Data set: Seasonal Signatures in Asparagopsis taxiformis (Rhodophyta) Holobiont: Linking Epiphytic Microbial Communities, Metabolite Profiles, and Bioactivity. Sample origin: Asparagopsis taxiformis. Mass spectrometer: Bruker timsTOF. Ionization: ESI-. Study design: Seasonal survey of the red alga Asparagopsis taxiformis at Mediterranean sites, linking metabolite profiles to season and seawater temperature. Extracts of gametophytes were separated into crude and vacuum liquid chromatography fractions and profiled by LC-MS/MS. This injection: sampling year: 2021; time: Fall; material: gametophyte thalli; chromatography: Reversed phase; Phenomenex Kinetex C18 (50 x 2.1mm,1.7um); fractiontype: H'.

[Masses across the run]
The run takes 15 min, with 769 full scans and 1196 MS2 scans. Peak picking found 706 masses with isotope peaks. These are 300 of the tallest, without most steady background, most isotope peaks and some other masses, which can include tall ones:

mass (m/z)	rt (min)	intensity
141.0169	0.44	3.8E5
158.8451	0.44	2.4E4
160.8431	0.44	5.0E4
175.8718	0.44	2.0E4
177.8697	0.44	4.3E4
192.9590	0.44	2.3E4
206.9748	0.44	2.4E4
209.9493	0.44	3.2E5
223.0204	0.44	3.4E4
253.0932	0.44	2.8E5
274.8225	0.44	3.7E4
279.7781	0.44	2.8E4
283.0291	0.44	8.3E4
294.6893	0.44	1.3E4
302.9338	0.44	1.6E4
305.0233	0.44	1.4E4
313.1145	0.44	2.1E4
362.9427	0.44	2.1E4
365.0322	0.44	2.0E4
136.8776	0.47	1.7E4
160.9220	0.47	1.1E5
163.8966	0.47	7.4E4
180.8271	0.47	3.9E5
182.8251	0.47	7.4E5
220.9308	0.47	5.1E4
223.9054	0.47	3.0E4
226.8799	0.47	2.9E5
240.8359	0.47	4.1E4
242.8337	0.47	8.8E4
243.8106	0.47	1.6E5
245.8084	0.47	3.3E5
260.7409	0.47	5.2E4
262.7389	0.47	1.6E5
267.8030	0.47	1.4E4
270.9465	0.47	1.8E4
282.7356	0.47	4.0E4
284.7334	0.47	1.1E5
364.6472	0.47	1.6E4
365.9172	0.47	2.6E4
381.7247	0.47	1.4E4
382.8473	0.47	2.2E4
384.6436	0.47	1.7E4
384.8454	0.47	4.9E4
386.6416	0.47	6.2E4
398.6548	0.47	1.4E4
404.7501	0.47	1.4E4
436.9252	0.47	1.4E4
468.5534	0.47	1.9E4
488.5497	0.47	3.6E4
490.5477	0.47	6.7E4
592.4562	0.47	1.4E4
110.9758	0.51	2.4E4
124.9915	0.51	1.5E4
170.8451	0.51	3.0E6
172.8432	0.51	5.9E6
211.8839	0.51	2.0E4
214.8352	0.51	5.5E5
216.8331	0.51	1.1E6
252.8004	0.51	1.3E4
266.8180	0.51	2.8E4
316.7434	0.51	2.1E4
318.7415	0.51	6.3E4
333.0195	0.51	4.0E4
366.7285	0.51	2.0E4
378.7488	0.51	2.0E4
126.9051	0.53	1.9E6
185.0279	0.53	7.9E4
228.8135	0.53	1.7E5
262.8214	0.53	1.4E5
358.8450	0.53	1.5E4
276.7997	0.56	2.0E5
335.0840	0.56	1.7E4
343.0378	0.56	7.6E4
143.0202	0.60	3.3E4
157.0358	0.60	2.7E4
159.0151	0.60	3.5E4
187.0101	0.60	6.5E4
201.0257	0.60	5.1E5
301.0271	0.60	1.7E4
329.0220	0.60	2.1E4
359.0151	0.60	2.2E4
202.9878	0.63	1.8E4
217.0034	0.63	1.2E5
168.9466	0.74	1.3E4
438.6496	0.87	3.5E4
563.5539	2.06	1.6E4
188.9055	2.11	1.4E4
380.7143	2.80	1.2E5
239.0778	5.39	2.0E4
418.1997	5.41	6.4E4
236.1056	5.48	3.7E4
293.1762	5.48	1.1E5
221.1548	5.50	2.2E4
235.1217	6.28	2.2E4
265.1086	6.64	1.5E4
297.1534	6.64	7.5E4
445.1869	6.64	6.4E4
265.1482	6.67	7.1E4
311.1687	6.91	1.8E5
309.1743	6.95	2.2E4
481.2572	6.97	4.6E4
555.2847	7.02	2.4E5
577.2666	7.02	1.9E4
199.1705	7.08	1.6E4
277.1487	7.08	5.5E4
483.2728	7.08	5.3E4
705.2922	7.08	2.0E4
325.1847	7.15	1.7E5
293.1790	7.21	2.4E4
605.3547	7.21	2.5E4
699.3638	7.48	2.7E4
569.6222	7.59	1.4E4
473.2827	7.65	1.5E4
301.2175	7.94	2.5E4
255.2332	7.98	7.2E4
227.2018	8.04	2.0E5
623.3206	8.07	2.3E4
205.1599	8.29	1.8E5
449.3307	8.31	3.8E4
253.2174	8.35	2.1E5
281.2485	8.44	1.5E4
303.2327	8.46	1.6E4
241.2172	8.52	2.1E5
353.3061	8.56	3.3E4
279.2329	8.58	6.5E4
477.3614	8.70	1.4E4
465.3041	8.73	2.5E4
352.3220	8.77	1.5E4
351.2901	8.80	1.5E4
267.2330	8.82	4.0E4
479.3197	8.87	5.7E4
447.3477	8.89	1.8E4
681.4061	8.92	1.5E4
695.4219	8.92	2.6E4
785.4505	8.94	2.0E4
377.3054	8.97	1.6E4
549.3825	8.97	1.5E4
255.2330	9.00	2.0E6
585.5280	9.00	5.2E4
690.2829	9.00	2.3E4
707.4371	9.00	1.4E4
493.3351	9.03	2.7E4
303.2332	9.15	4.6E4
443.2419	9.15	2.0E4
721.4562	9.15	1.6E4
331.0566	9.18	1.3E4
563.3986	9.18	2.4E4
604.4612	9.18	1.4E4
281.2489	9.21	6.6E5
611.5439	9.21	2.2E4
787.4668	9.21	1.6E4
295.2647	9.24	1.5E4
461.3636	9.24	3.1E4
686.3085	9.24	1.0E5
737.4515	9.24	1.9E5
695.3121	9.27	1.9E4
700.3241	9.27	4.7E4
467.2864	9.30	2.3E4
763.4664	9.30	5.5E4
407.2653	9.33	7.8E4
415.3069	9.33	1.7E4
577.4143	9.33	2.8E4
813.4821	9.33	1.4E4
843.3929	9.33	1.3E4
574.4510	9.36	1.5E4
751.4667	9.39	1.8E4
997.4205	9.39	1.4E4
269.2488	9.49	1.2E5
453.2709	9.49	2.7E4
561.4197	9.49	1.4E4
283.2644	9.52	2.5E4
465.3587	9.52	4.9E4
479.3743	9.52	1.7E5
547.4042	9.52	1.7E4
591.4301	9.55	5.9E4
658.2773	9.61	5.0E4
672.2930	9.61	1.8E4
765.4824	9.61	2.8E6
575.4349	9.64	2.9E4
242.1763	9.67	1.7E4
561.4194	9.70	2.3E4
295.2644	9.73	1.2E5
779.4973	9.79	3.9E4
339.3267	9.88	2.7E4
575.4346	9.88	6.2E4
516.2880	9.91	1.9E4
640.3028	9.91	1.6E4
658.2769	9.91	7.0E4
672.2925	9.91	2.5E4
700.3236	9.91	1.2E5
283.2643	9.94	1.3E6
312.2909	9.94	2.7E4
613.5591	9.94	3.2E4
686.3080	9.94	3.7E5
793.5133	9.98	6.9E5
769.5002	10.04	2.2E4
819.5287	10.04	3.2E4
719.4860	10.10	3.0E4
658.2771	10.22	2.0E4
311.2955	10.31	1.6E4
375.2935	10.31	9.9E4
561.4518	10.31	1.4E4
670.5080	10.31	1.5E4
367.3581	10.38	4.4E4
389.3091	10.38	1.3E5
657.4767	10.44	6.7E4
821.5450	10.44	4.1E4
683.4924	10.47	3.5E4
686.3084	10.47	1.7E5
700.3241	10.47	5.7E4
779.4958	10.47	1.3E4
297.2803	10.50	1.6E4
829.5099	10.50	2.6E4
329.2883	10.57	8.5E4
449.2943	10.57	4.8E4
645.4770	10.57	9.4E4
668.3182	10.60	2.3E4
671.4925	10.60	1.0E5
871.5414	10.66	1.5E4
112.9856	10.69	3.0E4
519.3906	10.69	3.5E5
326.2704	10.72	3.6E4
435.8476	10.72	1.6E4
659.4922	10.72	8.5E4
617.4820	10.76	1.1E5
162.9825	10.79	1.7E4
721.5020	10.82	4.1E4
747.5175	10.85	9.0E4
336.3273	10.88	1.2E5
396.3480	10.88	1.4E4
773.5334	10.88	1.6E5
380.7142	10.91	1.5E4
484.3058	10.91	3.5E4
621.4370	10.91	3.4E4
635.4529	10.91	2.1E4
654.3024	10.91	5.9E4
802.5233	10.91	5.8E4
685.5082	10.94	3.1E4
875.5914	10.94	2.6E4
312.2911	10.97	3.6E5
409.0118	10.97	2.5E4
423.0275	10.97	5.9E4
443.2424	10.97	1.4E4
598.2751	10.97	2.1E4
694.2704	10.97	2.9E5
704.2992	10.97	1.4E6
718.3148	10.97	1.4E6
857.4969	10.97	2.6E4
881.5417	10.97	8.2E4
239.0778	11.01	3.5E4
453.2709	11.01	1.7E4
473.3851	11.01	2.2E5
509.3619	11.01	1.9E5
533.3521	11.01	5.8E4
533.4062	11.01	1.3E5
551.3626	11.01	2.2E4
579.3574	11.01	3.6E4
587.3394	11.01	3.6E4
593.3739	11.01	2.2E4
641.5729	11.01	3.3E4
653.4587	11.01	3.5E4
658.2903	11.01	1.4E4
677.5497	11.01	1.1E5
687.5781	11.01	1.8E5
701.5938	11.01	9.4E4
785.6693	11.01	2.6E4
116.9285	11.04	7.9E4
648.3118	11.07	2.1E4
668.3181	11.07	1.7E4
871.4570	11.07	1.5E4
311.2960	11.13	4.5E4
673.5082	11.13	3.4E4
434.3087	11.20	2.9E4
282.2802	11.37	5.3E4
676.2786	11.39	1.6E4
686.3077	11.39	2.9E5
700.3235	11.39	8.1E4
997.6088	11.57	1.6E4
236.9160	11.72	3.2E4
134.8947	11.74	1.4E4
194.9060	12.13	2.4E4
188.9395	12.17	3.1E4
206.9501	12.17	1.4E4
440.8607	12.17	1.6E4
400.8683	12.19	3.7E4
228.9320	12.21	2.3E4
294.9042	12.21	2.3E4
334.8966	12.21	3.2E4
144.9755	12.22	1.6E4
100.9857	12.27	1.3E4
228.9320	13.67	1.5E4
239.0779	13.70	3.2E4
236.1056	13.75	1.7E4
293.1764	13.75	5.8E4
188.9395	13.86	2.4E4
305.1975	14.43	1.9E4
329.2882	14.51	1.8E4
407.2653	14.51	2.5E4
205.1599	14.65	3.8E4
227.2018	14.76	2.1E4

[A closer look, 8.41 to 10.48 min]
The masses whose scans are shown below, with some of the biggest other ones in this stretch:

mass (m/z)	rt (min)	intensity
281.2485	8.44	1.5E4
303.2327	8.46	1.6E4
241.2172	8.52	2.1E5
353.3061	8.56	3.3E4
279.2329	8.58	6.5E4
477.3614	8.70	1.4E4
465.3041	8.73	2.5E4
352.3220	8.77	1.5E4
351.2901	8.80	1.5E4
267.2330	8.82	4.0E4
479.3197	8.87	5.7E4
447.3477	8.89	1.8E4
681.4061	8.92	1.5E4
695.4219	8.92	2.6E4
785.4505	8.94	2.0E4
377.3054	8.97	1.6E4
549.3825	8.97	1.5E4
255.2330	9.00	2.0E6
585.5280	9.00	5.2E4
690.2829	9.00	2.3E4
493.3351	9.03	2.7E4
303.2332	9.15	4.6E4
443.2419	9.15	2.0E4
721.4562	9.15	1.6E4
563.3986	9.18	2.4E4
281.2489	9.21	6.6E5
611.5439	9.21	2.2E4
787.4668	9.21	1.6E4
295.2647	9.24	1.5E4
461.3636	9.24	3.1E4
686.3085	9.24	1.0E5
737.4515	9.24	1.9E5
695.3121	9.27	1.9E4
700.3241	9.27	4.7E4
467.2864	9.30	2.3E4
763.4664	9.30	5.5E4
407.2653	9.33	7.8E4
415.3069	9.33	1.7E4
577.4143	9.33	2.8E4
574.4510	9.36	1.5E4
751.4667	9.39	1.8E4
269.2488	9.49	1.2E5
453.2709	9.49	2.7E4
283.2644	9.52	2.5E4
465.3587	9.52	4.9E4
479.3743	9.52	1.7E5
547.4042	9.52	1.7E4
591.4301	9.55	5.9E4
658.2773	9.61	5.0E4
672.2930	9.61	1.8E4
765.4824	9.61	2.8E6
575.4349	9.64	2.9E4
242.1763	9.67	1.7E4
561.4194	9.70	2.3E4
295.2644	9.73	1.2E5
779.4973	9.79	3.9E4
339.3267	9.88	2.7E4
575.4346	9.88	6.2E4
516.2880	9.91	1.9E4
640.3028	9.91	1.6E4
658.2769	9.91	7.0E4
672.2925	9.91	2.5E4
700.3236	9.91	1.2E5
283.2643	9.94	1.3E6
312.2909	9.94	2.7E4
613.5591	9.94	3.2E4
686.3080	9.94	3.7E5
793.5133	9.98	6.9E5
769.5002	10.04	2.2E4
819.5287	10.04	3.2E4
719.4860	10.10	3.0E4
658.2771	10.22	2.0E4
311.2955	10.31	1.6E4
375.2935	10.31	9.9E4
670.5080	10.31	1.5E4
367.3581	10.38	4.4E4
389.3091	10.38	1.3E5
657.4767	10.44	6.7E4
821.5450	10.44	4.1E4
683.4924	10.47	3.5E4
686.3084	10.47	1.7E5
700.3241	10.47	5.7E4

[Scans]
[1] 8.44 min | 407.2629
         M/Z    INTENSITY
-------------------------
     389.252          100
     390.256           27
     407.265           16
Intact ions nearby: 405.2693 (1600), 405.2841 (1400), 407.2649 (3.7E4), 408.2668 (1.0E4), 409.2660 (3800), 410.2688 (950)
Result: Best ion formula, uncertain: C24H39O3S-. This scan alone may not settle the call. Estimated probability 0.74.
Peaks: 407.265 C24H39O3S- precursor | 389.252 C24H37O2S-

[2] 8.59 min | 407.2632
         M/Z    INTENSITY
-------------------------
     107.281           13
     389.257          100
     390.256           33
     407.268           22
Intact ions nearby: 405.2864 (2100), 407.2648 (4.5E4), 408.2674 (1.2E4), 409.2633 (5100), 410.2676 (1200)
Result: Best ion formula, uncertain: C24H39O3S-. This scan alone may not settle the call.

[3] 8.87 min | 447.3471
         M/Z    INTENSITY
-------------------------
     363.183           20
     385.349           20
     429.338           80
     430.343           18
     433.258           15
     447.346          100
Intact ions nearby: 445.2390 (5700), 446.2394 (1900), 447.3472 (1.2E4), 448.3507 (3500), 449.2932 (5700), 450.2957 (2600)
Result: C28H47O4-; most likely C28H48O4 as [M-H]-. No structure assigned. Estimated probability 0.73.
Peaks: 447.346 C28H47O4- precursor | 429.338 C28H45O3- | 385.349 C27H45O-

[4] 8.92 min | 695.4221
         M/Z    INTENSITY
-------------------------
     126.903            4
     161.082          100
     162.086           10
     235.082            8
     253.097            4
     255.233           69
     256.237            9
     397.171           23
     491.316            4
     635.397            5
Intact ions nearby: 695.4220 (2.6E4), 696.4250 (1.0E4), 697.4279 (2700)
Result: Best ion formula, uncertain: C34H63O14-. Estimated probability 0.58.
Peaks: 397.171 C16H29O11- | 255.233 C16H31O2- | 235.082 C9H15O7- | 161.082 C7H13O4-

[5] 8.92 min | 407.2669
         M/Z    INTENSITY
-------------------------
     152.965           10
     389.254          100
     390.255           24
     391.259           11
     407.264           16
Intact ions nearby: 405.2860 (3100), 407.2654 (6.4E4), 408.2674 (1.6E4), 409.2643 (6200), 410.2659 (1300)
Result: Best ion formula, uncertain: C20H39O8-. This scan alone may not settle the call. Estimated probability 0.79.
Peaks: 407.264 C20H39O8- precursor | 389.254 C20H37O7-

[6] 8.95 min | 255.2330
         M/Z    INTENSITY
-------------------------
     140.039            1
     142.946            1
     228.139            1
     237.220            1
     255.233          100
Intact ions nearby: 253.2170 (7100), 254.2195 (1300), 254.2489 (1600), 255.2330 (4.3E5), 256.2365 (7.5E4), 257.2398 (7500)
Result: Best ion formula, uncertain: C16H31O2-.

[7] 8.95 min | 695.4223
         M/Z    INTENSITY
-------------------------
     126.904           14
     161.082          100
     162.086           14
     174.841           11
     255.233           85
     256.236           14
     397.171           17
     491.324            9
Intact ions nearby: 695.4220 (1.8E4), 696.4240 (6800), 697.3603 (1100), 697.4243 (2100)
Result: Best ion formula, uncertain: C34H63O14-. Estimated probability 0.58.
Peaks: 491.324 C25H47O9- | 397.171 C16H29O11- | 255.233 C16H31O2- | 161.082 C7H13O4-

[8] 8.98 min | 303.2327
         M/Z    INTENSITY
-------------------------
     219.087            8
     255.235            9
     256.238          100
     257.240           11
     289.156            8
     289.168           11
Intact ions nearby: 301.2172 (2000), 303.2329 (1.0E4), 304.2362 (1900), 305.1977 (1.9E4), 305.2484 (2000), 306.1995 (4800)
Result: Best ion formula, uncertain: C20H31O2-. This scan alone may not settle the call. Much of the strong signal is not assigned to this ion.

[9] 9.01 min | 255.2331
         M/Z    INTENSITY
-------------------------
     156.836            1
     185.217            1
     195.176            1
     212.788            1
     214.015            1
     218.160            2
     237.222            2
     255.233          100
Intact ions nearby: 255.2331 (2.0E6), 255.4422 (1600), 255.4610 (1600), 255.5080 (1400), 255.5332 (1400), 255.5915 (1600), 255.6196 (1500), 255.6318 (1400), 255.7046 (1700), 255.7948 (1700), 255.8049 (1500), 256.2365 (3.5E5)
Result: The ion is C16H31O2-.

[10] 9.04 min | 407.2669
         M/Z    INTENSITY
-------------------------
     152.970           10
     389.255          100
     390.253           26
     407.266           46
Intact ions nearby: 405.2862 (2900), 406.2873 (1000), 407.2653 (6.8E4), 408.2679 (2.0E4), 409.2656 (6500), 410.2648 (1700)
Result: The ion is C20H39O8-. This scan alone may not settle the call. Estimated probability 0.91.
Peaks: 407.266 C20H39O8- precursor | 389.255 C20H37O7-

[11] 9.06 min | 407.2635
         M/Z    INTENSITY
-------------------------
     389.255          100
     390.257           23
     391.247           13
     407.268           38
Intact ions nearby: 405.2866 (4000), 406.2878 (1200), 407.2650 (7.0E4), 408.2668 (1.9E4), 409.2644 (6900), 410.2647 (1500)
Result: The ion is C20H39O8-. This scan alone may not settle the call. Estimated probability 0.91.
Peaks: 407.268 C20H39O8- precursor | 389.255 C20H37O7-

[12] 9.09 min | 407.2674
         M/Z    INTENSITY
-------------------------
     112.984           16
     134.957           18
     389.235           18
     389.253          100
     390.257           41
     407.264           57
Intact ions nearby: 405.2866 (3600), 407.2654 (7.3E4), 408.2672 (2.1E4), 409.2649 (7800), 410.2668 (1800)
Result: The ion is C20H39O8-. This scan alone may not settle the call. Estimated probability 0.91.
Peaks: 407.264 C20H39O8- precursor | 389.253 C20H37O7-

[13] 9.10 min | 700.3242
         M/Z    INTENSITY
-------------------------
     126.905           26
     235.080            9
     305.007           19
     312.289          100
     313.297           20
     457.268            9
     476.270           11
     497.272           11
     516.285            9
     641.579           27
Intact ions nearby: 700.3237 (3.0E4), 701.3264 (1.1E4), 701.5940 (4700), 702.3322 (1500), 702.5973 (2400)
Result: Not annotated.

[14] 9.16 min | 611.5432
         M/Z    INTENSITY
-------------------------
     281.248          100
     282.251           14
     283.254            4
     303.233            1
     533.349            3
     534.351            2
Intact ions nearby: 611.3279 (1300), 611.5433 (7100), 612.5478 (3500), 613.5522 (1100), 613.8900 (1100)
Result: Formula candidates: C41H71O3-, score 0.13.

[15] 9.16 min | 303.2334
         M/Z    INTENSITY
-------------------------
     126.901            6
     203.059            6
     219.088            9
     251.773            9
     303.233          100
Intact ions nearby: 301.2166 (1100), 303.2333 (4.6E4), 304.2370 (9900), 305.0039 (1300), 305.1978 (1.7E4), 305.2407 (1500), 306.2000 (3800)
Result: Best ion formula, uncertain: C20H31O2-.

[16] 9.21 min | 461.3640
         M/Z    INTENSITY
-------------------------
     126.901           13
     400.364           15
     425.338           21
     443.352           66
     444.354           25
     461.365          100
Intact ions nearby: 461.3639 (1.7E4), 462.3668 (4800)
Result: C29H49O4-; most likely C29H50O4 as [M-H]-. No structure assigned.

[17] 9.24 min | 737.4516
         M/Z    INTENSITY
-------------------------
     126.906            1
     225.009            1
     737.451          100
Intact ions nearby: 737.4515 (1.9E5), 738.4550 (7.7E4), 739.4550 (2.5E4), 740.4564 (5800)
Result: The ion is C37H69O12S-. This scan alone may not settle the call.

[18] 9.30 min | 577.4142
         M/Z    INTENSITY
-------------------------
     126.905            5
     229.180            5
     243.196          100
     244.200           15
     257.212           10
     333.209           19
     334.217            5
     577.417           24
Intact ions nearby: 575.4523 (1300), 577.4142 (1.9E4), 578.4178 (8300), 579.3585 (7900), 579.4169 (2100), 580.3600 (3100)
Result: Formula candidates: C33H58N2O4P-, score 0.15.

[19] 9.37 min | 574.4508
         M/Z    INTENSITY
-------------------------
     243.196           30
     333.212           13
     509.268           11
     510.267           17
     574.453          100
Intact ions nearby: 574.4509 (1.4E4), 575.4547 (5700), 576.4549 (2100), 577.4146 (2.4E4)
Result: Best ion formula, uncertain: C32H64NO5S-. Estimated probability 0.63.
Chance of each structure for C32H65NO5S [M-H]-: 0.40 Sulfobacin B, CC(C)CCCCCCCCCCCC(=O)NC(CS(=O)(=O)O)C(O)CCCCCCCCCCCC(C)C | 0.60 other
Peaks: 574.453 C32H64NO5S- precursor | 333.212 C17H33O4S- | 243.196 C14H27O3-

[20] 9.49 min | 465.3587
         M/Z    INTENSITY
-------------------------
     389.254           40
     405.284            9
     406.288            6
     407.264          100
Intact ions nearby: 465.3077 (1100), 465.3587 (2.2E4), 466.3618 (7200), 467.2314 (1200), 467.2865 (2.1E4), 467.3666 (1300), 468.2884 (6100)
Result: Best ion formula, uncertain: C28H49O5-. This ion alone may not settle the call. Much of the strong signal is not assigned to this ion.

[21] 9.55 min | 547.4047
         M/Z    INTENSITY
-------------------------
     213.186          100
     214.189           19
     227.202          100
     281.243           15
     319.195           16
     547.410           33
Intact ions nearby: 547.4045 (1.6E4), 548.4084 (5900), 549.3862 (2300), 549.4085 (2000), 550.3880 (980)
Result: Formula candidates: C30H59O6S-, score 0.45.

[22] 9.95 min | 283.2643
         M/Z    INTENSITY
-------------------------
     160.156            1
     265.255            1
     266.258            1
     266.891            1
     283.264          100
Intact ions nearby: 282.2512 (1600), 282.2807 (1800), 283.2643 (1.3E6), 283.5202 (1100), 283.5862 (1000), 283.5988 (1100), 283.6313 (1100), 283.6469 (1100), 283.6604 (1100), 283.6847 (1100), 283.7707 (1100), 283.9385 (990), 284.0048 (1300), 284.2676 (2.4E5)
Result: C18H35O2-; most likely C18H36O2 as [M-H]-. No structure assigned.

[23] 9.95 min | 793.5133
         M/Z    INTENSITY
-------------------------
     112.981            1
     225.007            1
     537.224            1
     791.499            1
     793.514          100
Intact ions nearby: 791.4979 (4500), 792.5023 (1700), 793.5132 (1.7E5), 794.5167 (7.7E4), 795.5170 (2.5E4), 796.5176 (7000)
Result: The ion is C41H77O12S-. This scan alone may not settle the call.

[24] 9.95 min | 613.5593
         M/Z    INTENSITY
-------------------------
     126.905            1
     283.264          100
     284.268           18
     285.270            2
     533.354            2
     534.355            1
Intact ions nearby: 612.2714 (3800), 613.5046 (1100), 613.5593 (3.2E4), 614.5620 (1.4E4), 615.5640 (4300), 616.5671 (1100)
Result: Formula candidates: C41H73O3-, score 0.22.

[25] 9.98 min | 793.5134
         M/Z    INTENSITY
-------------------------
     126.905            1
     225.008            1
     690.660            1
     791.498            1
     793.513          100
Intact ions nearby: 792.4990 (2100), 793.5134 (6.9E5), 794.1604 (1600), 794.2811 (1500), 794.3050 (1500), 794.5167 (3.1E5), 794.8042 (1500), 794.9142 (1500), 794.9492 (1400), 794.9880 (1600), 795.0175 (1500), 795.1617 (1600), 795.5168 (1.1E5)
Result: A weak lead: SQDG 32:0, C41H78O12S, [M-H]-.

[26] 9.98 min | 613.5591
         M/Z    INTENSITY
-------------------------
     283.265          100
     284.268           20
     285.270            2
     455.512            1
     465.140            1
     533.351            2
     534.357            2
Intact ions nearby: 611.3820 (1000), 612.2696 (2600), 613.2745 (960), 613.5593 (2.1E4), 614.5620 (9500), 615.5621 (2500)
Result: Formula candidates: C41H73O3-, score 0.28.

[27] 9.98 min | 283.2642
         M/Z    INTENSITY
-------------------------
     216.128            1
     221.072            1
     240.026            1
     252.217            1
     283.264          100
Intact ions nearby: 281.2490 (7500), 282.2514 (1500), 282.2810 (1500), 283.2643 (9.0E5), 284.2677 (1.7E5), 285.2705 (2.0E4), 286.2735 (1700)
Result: The ion is C18H35O2-.

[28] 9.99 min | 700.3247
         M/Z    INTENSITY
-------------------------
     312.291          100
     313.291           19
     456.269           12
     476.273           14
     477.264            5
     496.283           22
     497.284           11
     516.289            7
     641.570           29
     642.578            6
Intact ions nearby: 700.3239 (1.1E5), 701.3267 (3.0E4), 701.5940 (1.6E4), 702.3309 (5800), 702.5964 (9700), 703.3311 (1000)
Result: Formula candidates: C37H51NO10P-, score 0.27; C39H46N3O9-, score 0.18.

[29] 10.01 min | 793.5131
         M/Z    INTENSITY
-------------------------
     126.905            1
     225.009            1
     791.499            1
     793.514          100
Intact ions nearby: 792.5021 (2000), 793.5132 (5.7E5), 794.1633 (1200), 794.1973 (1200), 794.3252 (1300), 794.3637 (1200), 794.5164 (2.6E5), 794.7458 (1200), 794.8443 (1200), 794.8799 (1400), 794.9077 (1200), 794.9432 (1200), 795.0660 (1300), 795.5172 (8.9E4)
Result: Best ion formula, uncertain: C41H77O12S-. This scan alone may not settle the call.

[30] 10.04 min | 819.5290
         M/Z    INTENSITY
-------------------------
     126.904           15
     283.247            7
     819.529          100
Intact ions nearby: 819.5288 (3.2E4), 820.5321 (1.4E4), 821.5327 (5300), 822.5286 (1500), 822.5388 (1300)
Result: Best ion formula, uncertain: C43H79O12S-. This scan alone may not settle the call.

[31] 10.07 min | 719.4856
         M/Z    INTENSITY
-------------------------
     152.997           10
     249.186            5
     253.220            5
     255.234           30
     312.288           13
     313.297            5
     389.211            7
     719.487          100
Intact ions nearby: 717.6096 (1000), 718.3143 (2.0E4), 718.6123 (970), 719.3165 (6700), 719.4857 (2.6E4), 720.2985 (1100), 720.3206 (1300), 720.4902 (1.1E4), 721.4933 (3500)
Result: C38H72O10P-; most likely C38H73O10P as [M-H]-. No structure assigned. Estimated probability 0.74.
Peaks: 719.487 C38H72O10P- precursor | 255.234 C16H31O2- | 249.186 C16H25O2-

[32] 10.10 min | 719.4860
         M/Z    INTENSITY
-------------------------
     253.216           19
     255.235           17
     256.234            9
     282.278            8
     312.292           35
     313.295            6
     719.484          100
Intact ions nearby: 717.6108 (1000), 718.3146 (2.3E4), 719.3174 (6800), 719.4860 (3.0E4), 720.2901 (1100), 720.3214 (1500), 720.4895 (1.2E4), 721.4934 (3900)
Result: The ion is C38H72O10P-. This scan alone may not settle the call.

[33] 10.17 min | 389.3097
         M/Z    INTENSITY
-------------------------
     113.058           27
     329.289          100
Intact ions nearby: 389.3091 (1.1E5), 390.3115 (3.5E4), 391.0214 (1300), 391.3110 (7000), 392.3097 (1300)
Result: Best ion formula, uncertain: C22H45O3S-. This ion alone may not settle the call. Estimated probability 0.52.
Peaks: 329.289 C20H41OS-

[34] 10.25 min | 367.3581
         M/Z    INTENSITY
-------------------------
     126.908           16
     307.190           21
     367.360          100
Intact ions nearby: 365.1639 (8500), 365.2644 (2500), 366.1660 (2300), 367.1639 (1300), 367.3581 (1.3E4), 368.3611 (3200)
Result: Best ion formula, uncertain: C24H47O2-. This scan alone may not settle the call.

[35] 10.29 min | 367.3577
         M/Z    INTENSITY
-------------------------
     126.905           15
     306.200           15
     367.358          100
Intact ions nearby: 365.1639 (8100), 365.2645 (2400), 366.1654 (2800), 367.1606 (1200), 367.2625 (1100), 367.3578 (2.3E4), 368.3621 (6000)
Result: Best ion formula, uncertain: C24H47O2-.

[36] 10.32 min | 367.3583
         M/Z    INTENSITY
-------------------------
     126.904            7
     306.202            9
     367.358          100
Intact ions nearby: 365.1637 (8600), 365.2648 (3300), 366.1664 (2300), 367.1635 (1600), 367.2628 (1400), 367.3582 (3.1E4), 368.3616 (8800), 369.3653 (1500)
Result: Best ion formula, uncertain: C24H47O2-.

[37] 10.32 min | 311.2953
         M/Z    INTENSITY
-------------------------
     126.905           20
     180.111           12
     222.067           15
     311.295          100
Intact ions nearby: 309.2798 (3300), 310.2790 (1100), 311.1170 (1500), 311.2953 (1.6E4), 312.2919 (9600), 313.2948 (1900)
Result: Best ion formula, uncertain: C20H39O2-.

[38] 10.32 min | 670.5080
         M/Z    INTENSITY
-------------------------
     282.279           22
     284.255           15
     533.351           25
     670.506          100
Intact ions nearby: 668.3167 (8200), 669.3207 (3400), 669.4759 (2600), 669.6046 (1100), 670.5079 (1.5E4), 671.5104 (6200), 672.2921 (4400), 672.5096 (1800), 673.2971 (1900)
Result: Best ion formula, uncertain: C38H72NO6S-. This scan alone may not settle the call.

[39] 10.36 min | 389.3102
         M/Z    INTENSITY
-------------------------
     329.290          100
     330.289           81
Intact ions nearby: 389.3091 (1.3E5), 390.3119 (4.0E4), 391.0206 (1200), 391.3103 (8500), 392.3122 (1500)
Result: Best ion formula, uncertain: C22H45O3S-. This ion alone may not settle the call.

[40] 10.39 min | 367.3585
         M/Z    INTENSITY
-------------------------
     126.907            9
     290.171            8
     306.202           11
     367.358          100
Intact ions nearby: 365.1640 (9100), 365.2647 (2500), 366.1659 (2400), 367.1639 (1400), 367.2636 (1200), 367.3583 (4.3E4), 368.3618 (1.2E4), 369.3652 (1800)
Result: Best ion formula, uncertain: C24H47O2-. This scan alone may not settle the call.

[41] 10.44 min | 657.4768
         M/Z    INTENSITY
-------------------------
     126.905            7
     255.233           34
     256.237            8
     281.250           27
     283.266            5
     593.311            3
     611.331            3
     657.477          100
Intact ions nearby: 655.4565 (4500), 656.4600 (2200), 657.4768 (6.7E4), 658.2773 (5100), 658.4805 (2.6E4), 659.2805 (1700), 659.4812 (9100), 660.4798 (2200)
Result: Best ion formula, uncertain: C40H65O7-. This scan alone may not settle the call.

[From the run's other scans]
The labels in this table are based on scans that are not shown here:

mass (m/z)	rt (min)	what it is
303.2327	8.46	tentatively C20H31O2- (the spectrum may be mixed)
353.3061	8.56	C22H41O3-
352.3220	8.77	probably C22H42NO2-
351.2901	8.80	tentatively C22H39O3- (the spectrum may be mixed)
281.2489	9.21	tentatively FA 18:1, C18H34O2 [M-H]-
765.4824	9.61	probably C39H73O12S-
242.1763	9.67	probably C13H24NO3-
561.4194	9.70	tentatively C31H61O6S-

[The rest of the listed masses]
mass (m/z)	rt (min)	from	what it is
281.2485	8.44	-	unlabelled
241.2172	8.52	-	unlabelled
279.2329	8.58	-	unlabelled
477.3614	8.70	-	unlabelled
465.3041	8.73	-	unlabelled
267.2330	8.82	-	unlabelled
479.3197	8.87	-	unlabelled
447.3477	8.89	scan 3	probably C28H48O4 [M-H]-
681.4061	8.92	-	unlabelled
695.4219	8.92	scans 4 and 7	tentatively C34H63O14-
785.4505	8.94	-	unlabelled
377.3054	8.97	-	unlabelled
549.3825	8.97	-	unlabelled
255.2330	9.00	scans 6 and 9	tentatively C16H31O2-
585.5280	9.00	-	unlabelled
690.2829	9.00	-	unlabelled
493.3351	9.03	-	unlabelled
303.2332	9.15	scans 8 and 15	tentatively C20H31O2- (the spectrum may be mixed)
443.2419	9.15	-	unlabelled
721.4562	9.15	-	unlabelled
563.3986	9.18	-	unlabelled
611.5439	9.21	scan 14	unlabelled
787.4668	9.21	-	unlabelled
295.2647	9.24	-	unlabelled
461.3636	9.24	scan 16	probably C29H50O4 [M-H]-
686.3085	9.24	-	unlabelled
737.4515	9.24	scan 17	probably C37H69O12S-
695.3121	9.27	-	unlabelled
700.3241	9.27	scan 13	unlabelled
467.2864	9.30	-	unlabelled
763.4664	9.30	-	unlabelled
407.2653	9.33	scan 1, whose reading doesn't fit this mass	unlabelled
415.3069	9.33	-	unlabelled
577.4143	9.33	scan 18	unlabelled
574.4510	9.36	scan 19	tentatively C32H64NO5S-
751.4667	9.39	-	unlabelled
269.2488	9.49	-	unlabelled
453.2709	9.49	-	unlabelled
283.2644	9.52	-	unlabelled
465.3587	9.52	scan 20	tentatively C28H49O5- (the spectrum may be mixed)
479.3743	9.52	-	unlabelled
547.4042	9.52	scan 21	unlabelled
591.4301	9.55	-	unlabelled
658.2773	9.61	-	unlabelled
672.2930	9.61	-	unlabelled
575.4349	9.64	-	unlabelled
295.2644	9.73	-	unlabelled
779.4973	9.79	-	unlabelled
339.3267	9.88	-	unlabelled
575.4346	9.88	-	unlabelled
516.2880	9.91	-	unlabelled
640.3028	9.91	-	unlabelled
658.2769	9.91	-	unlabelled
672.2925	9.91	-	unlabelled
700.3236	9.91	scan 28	unlabelled
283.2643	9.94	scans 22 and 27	probably C18H36O2 [M-H]-
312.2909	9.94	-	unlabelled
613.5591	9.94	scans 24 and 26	unlabelled
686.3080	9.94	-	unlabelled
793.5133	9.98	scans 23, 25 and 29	tentatively SQDG 32:0, C41H78O12S [M-H]-
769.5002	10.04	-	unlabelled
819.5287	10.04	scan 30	tentatively C43H79O12S-
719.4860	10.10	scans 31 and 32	probably C38H73O10P [M-H]-
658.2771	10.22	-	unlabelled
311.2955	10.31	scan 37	tentatively C20H39O2-
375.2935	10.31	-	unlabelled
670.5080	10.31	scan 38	tentatively C38H72NO6S-
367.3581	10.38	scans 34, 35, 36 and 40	tentatively C24H47O2-
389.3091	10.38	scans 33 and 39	tentatively C22H45O3S-
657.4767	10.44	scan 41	tentatively C40H65O7-
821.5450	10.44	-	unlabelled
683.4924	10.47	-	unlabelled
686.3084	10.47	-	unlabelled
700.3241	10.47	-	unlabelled